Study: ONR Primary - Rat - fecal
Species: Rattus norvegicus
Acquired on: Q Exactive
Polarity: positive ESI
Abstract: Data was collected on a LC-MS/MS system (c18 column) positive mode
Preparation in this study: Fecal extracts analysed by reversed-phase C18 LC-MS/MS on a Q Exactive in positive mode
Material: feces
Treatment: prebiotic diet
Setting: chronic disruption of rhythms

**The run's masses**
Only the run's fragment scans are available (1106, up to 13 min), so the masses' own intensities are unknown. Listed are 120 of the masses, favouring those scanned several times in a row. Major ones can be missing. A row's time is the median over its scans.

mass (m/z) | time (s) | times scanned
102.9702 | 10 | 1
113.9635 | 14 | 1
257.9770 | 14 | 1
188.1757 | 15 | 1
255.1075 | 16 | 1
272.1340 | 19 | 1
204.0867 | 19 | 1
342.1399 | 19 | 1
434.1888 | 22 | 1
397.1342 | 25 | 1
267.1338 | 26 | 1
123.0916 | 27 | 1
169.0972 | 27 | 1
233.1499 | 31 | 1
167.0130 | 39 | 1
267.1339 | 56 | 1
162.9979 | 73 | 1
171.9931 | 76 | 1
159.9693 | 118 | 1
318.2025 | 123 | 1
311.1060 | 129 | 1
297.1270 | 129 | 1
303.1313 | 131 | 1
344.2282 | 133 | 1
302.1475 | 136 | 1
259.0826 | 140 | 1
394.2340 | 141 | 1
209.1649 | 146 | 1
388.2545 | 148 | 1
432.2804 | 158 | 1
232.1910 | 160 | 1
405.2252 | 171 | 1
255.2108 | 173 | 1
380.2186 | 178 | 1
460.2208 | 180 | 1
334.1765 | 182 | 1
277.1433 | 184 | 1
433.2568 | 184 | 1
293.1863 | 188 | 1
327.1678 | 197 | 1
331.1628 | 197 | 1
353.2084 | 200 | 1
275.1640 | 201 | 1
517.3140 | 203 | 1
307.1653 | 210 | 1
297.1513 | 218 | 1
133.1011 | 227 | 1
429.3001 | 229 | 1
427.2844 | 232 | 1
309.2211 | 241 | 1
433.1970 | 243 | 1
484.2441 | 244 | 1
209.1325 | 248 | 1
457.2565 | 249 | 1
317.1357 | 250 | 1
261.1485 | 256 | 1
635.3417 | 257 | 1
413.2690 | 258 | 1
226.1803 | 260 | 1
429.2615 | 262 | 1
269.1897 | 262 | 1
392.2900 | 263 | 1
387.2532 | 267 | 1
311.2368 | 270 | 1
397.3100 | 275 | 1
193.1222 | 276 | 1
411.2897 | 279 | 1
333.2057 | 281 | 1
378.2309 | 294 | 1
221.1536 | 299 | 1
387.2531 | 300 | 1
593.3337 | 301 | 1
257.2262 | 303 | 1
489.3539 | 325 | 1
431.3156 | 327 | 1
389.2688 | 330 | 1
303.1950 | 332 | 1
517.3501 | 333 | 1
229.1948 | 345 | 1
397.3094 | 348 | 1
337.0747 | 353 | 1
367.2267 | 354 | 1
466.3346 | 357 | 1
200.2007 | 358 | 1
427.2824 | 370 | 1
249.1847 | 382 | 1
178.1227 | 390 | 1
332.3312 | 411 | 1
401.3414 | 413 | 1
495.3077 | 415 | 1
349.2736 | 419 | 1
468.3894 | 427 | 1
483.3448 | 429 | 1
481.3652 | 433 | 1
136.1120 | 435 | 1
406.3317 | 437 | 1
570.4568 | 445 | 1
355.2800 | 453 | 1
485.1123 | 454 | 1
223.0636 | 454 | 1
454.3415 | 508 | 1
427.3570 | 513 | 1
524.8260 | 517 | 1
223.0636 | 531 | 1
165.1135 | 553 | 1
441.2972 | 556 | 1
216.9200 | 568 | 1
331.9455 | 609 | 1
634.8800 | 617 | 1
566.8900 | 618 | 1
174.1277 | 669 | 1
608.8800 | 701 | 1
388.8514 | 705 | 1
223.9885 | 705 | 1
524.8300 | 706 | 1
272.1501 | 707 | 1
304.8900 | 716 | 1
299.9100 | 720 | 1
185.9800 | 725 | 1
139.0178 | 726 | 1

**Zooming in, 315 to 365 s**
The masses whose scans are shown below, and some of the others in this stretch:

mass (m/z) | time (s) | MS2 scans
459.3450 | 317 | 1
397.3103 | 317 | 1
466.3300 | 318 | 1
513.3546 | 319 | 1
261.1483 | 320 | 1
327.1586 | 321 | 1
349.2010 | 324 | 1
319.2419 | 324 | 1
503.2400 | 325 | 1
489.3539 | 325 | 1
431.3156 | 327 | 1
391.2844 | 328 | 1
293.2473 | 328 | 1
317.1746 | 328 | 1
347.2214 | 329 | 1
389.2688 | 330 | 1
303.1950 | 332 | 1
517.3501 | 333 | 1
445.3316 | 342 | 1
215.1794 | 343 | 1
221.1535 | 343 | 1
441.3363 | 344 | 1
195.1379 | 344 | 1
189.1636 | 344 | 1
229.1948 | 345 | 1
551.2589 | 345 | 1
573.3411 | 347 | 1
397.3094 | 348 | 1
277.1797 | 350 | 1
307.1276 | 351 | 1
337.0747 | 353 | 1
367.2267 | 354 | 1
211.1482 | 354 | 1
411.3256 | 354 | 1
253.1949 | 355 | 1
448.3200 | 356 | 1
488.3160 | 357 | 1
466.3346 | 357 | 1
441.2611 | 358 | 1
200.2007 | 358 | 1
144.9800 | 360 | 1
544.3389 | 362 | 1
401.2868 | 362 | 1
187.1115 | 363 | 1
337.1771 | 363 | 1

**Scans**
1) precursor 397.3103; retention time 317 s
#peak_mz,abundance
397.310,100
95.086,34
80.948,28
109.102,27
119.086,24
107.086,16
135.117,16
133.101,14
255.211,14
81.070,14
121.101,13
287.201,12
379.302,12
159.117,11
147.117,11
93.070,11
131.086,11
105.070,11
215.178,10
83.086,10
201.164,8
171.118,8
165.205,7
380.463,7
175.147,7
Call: Composition C27H41O2+; not identified further. (p = 1.00). Likely class: Steroids and steroid derivatives.
Assigned peaks:
397.310: C27H41O2+ (precursor)
287.201: C19H27O2+
255.211: C19H27+
201.164: C15H21+
159.117: C12H15+
147.117: C11H15+
135.117: C10H15+
133.101: C10H13+
131.086: C10H11+
121.101: C9H13+
119.086: C9H11+
109.102: C8H13+
107.086: C8H11+
105.070: C8H9+
95.086: C7H11+
93.070: C7H9+
83.086: C6H11+
81.070: C6H9+

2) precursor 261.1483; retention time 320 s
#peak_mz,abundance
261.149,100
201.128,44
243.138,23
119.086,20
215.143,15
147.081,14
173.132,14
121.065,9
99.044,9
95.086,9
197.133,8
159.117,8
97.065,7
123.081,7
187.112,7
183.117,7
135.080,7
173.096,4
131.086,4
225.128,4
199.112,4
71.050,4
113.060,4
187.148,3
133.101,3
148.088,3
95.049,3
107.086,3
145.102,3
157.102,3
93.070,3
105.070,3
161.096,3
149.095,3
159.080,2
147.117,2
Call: Composition C16H21O3+; not identified further. (p = 1.00).
Assigned peaks:
261.149: C16H21O3+ (precursor)
243.138: C16H19O2+
225.128: C16H17O+
215.143: C15H19O+
201.128: C14H17O+
199.112: C14H15O+
197.133: C15H17+
187.148: C14H19+
187.112: C13H15O+
183.117: C14H15+
173.132: C13H17+
173.096: C12H13O+
161.096: C11H13O+
159.117: C12H15+
159.080: C11H11O+
157.102: C12H13+
149.095: C10H13O+
147.117: C11H15+
147.081: C10H11O+
145.102: C11H13+
135.080: C9H11O+
133.101: C10H13+
131.086: C10H11+
123.081: C8H11O+
121.065: C8H9O+
119.086: C9H11+
113.060: C6H9O2+
107.086: C8H11+
105.070: C8H9+
99.044: C5H7O2+
97.065: C6H9O+
95.086: C7H11+
95.049: C6H7O+
93.070: C7H9+
71.050: C4H7O+

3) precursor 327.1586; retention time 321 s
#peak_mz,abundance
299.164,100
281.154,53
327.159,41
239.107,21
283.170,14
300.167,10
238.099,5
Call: Composition C20H23O4+; not identified further. (p = 1.00).
Chance of each structure for C20H22O4 [M+H]+:
24% triptonolide, CC(C)c1ccc2c(c1O)C(=O)CC1C3=C(CCC21C)C(=O)OC3
11% CC(C)C1=CC2=CC3OC(=O)C4(C)CCC=C(C2=C(O)C1=O)C34C
9% CC(C)c1cc2c(cc1O)C1(C)CCCC3(C)C(=O)OC(=C31)C2=O
5% Triptoquinonide, CC(C)C1=CC(=O)C2=C(CCC3C4=C(CCC23C)C(=O)OC4)C1=O
51% none of these
Assigned peaks:
327.159: C20H23O4+ (precursor)
299.164: C19H23O3+
283.170: C19H23O2+
281.154: C19H21O2+
239.107: C16H15O2+

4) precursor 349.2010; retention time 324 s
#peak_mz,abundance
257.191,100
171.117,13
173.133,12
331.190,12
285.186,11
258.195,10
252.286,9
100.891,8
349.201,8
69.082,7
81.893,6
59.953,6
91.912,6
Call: C20H29O5+; most likely C20H28O5 as [M+H]+. No structure assigned. (p = 0.91).
Chance of each structure for C20H28O5 [M+H]+:
26% Gibberellin A14, C=C1CC23CC1CCC2C1(C)CCC(O)C(C)(C(=O)O)C1C3C(=O)O
74% none of these
Assigned peaks:
349.201: C20H29O5+ (precursor)
331.190: C20H27O4+
285.186: C19H25O2+
257.191: C18H25O+
173.133: C13H17+
171.117: C13H15+

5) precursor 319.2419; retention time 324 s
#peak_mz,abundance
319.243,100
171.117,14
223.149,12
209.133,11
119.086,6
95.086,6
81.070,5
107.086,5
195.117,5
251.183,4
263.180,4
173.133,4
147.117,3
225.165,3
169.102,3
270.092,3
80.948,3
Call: Best ion formula, uncertain: C24H31+. (p = 0.61).
Assigned peaks:
319.243: C24H31+ (precursor)
263.180: C20H23+
225.165: C17H21+
223.149: C17H19+
209.133: C16H17+
195.117: C15H15+
173.133: C13H17+
171.117: C13H15+
169.102: C13H13+
147.117: C11H15+
119.086: C9H11+
107.086: C8H11+
95.086: C7H11+
81.070: C6H9+

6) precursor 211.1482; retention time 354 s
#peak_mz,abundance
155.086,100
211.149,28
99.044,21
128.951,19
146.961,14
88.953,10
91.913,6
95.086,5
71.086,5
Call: Composition C16H19+; not identified further. This scan alone may not settle the call. (p = 0.96).
Assigned peaks:
211.149: C16H19+ (precursor)
155.086: C12H11+
95.086: C7H11+
71.086: C5H11+

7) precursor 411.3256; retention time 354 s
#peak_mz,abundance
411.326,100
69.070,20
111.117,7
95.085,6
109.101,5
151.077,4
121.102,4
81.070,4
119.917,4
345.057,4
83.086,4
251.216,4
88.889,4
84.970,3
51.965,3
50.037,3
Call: Best ion formula, uncertain: C28H43O2+. (p = 0.88).
Chance of each structure for C28H42O2 [M+H]+:
11% CC(C)CCCC(C)C1CCC2C3C=CC4=CC(=O)C5OC5(C)C4(C)C3CCC12C
4% 3beta-hydroxyergosta-8,14,24(28)-trien-7-one, C=C(CCC(C)C1CC=C2C3=C(CCC21C)C1(C)CCC(O)CC1CC3=O)C(C)C
85% none of these
Assigned peaks:
411.326: C28H43O2+ (precursor)
121.102: C9H13+
111.117: C8H15+
109.101: C8H13+
95.085: C7H11+
83.086: C6H11+
81.070: C6H9+
69.070: C5H9+

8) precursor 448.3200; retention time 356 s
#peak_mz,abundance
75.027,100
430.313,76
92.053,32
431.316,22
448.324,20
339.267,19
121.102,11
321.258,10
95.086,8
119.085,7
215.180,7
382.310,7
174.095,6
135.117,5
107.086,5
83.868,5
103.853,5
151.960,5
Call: Fragments with one fitting formula: 135.117 C10H15+, 121.102 C9H13+, 119.085 C9H11+, 107.086 C8H11+, 95.086 C7H11+. No confident formula. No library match.

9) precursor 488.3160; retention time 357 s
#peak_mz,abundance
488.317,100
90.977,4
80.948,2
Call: Composition C27H47NNaO3S+; not identified further. Another ion of the same compound would help confirm this.

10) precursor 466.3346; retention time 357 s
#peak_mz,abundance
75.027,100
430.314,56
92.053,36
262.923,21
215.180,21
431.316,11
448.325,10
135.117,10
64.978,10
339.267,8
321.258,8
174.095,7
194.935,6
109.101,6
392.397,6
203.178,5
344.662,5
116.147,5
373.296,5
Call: [M+H]+ of C27H47NO3S; a weak lead is CSCCNC(=O)CCC(C)C1CCC2C3CCC4CC(O)CCC4(C)C3CC(O)C12C or something close to it. (p = 0.52). Likely class: Steroids and steroid derivatives.
Chance of each structure for C27H47NO3S [M+H]+:
29% CSCCNC(=O)CCC(C)C1CCC2C3CCC4CC(O)CCC4(C)C3CC(O)C12C
19% CSCCNC(=O)CCC(C)C1CCC2C3C(O)CC4CC(O)CCC4(C)C3CCC12C
52% none of these
Assigned peaks:
448.325: C27H46NO2S+
430.314: C27H44NOS+
321.258: C24H33+
215.180: C16H23+
174.095: C8H16NOS+
135.117: C10H15+
109.101: C8H13+
92.053: C3H10NS+
75.027: C3H7S+

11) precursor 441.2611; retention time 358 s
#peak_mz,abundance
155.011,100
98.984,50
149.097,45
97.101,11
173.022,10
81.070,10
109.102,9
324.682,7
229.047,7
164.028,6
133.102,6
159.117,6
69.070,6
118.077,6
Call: A weak lead: LPG O-14:1, C20H41O8P, [M+H]+. (p = 0.60).
Assigned peaks:
229.047: C6H14O7P+
159.117: C12H15+
155.011: C3H8O5P+
149.097: C10H13O+
133.102: C10H13+
109.102: C8H13+
98.984: H4O4P+
97.101: C7H13+
81.070: C6H9+
69.070: C5H9+

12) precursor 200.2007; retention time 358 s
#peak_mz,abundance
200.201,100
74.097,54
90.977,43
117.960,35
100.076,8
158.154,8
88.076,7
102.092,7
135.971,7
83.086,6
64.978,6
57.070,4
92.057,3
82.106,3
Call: C12H26NO+; most likely C12H25NO as [M+H]+. No structure assigned.

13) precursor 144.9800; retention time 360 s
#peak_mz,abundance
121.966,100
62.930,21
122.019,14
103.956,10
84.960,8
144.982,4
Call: Likely inorganic or metal-containing ion. (p = 0.80)

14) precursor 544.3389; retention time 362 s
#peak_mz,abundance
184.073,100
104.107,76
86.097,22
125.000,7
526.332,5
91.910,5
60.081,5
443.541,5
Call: [M+H]+ of LPC 20:4, C28H50NO7P (rule-based lipid annotation).
Assigned peaks:
526.332: C28H49NO6P+
184.073: C5H15NO4P+
125.000: C2H6O4P+
104.107: C5H14NO+
86.097: C5H12N+
60.081: C3H10N+

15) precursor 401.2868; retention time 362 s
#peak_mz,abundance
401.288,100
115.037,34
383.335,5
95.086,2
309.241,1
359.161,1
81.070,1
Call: C20H42NaO6+; most likely C20H42O6 as [M+Na]+. No structure assigned. (p = 0.83).
Assigned peaks:
401.288: C20H42NaO6+ (precursor)
309.241: C17H34NaO3+
115.037: C3H8NaO3+
95.086: C7H11+
81.070: C6H9+

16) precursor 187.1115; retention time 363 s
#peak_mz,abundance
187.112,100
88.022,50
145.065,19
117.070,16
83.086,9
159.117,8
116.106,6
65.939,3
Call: Composition C13H15O+; not identified further.

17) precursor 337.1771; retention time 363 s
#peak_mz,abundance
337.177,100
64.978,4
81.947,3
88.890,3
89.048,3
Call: Best ion formula, uncertain: C18H21N6O+. This scan alone may not settle the call.

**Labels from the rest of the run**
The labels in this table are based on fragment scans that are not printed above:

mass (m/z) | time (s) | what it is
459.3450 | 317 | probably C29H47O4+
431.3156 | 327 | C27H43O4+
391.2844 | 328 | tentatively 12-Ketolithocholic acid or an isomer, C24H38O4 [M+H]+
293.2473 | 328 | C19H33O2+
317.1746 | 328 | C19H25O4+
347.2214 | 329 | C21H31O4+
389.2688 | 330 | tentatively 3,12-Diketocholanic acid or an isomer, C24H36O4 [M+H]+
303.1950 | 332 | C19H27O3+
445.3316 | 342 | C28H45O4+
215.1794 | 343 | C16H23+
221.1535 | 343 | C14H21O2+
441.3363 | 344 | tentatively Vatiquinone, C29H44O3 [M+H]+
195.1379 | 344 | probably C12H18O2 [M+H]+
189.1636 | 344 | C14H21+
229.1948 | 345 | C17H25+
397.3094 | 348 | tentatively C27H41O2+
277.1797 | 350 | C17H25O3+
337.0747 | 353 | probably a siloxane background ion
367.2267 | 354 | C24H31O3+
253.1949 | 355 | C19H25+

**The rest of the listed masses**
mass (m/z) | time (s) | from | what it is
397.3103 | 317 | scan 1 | C27H41O2+
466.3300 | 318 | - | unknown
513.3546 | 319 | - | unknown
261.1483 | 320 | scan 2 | C16H21O3+
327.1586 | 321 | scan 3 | C20H23O4+
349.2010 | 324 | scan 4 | probably C20H28O5 [M+H]+
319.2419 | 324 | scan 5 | tentatively C24H31+
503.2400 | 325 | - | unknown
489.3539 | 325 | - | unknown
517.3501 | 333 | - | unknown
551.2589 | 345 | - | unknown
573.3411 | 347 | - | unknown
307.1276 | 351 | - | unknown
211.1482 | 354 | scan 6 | probably C16H19+
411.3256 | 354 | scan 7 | tentatively C28H43O2+
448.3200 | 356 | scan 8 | unknown
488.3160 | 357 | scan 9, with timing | probably [M+Na]+ of the molecule that gives 466.3346 (C27H47NO3S)
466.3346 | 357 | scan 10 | tentatively CSCCNC(=O)CCC(C)C1CCC2C3CCC4CC(O)CCC4(C)C3CC(O)C12C or an isomer, C27H47NO3S [M+H]+
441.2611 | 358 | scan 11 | tentatively LPG O-14:1, C20H41O8P [M+H]+
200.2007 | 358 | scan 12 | probably C12H25NO [M+H]+
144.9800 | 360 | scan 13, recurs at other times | probably an inorganic or metal-containing ion (perhaps background, or a peak's tail)
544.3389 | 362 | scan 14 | LPC 20:4, C28H50NO7P [M+H]+
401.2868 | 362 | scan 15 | probably C20H42O6 [M+Na]+
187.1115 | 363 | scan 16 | probably C13H15O+
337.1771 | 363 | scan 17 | tentatively C18H21N6O+

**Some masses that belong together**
- At 357 s, 2 masses probably come from one molecule, tentatively CSCCNC(=O)CCC(C)C1CCC2C3CCC4CC(O)CCC4(C)C3CC(O)C12C or an isomer (C27H47NO3S): 466.3346 [M+H]+ and 488.3160 [M+Na]+.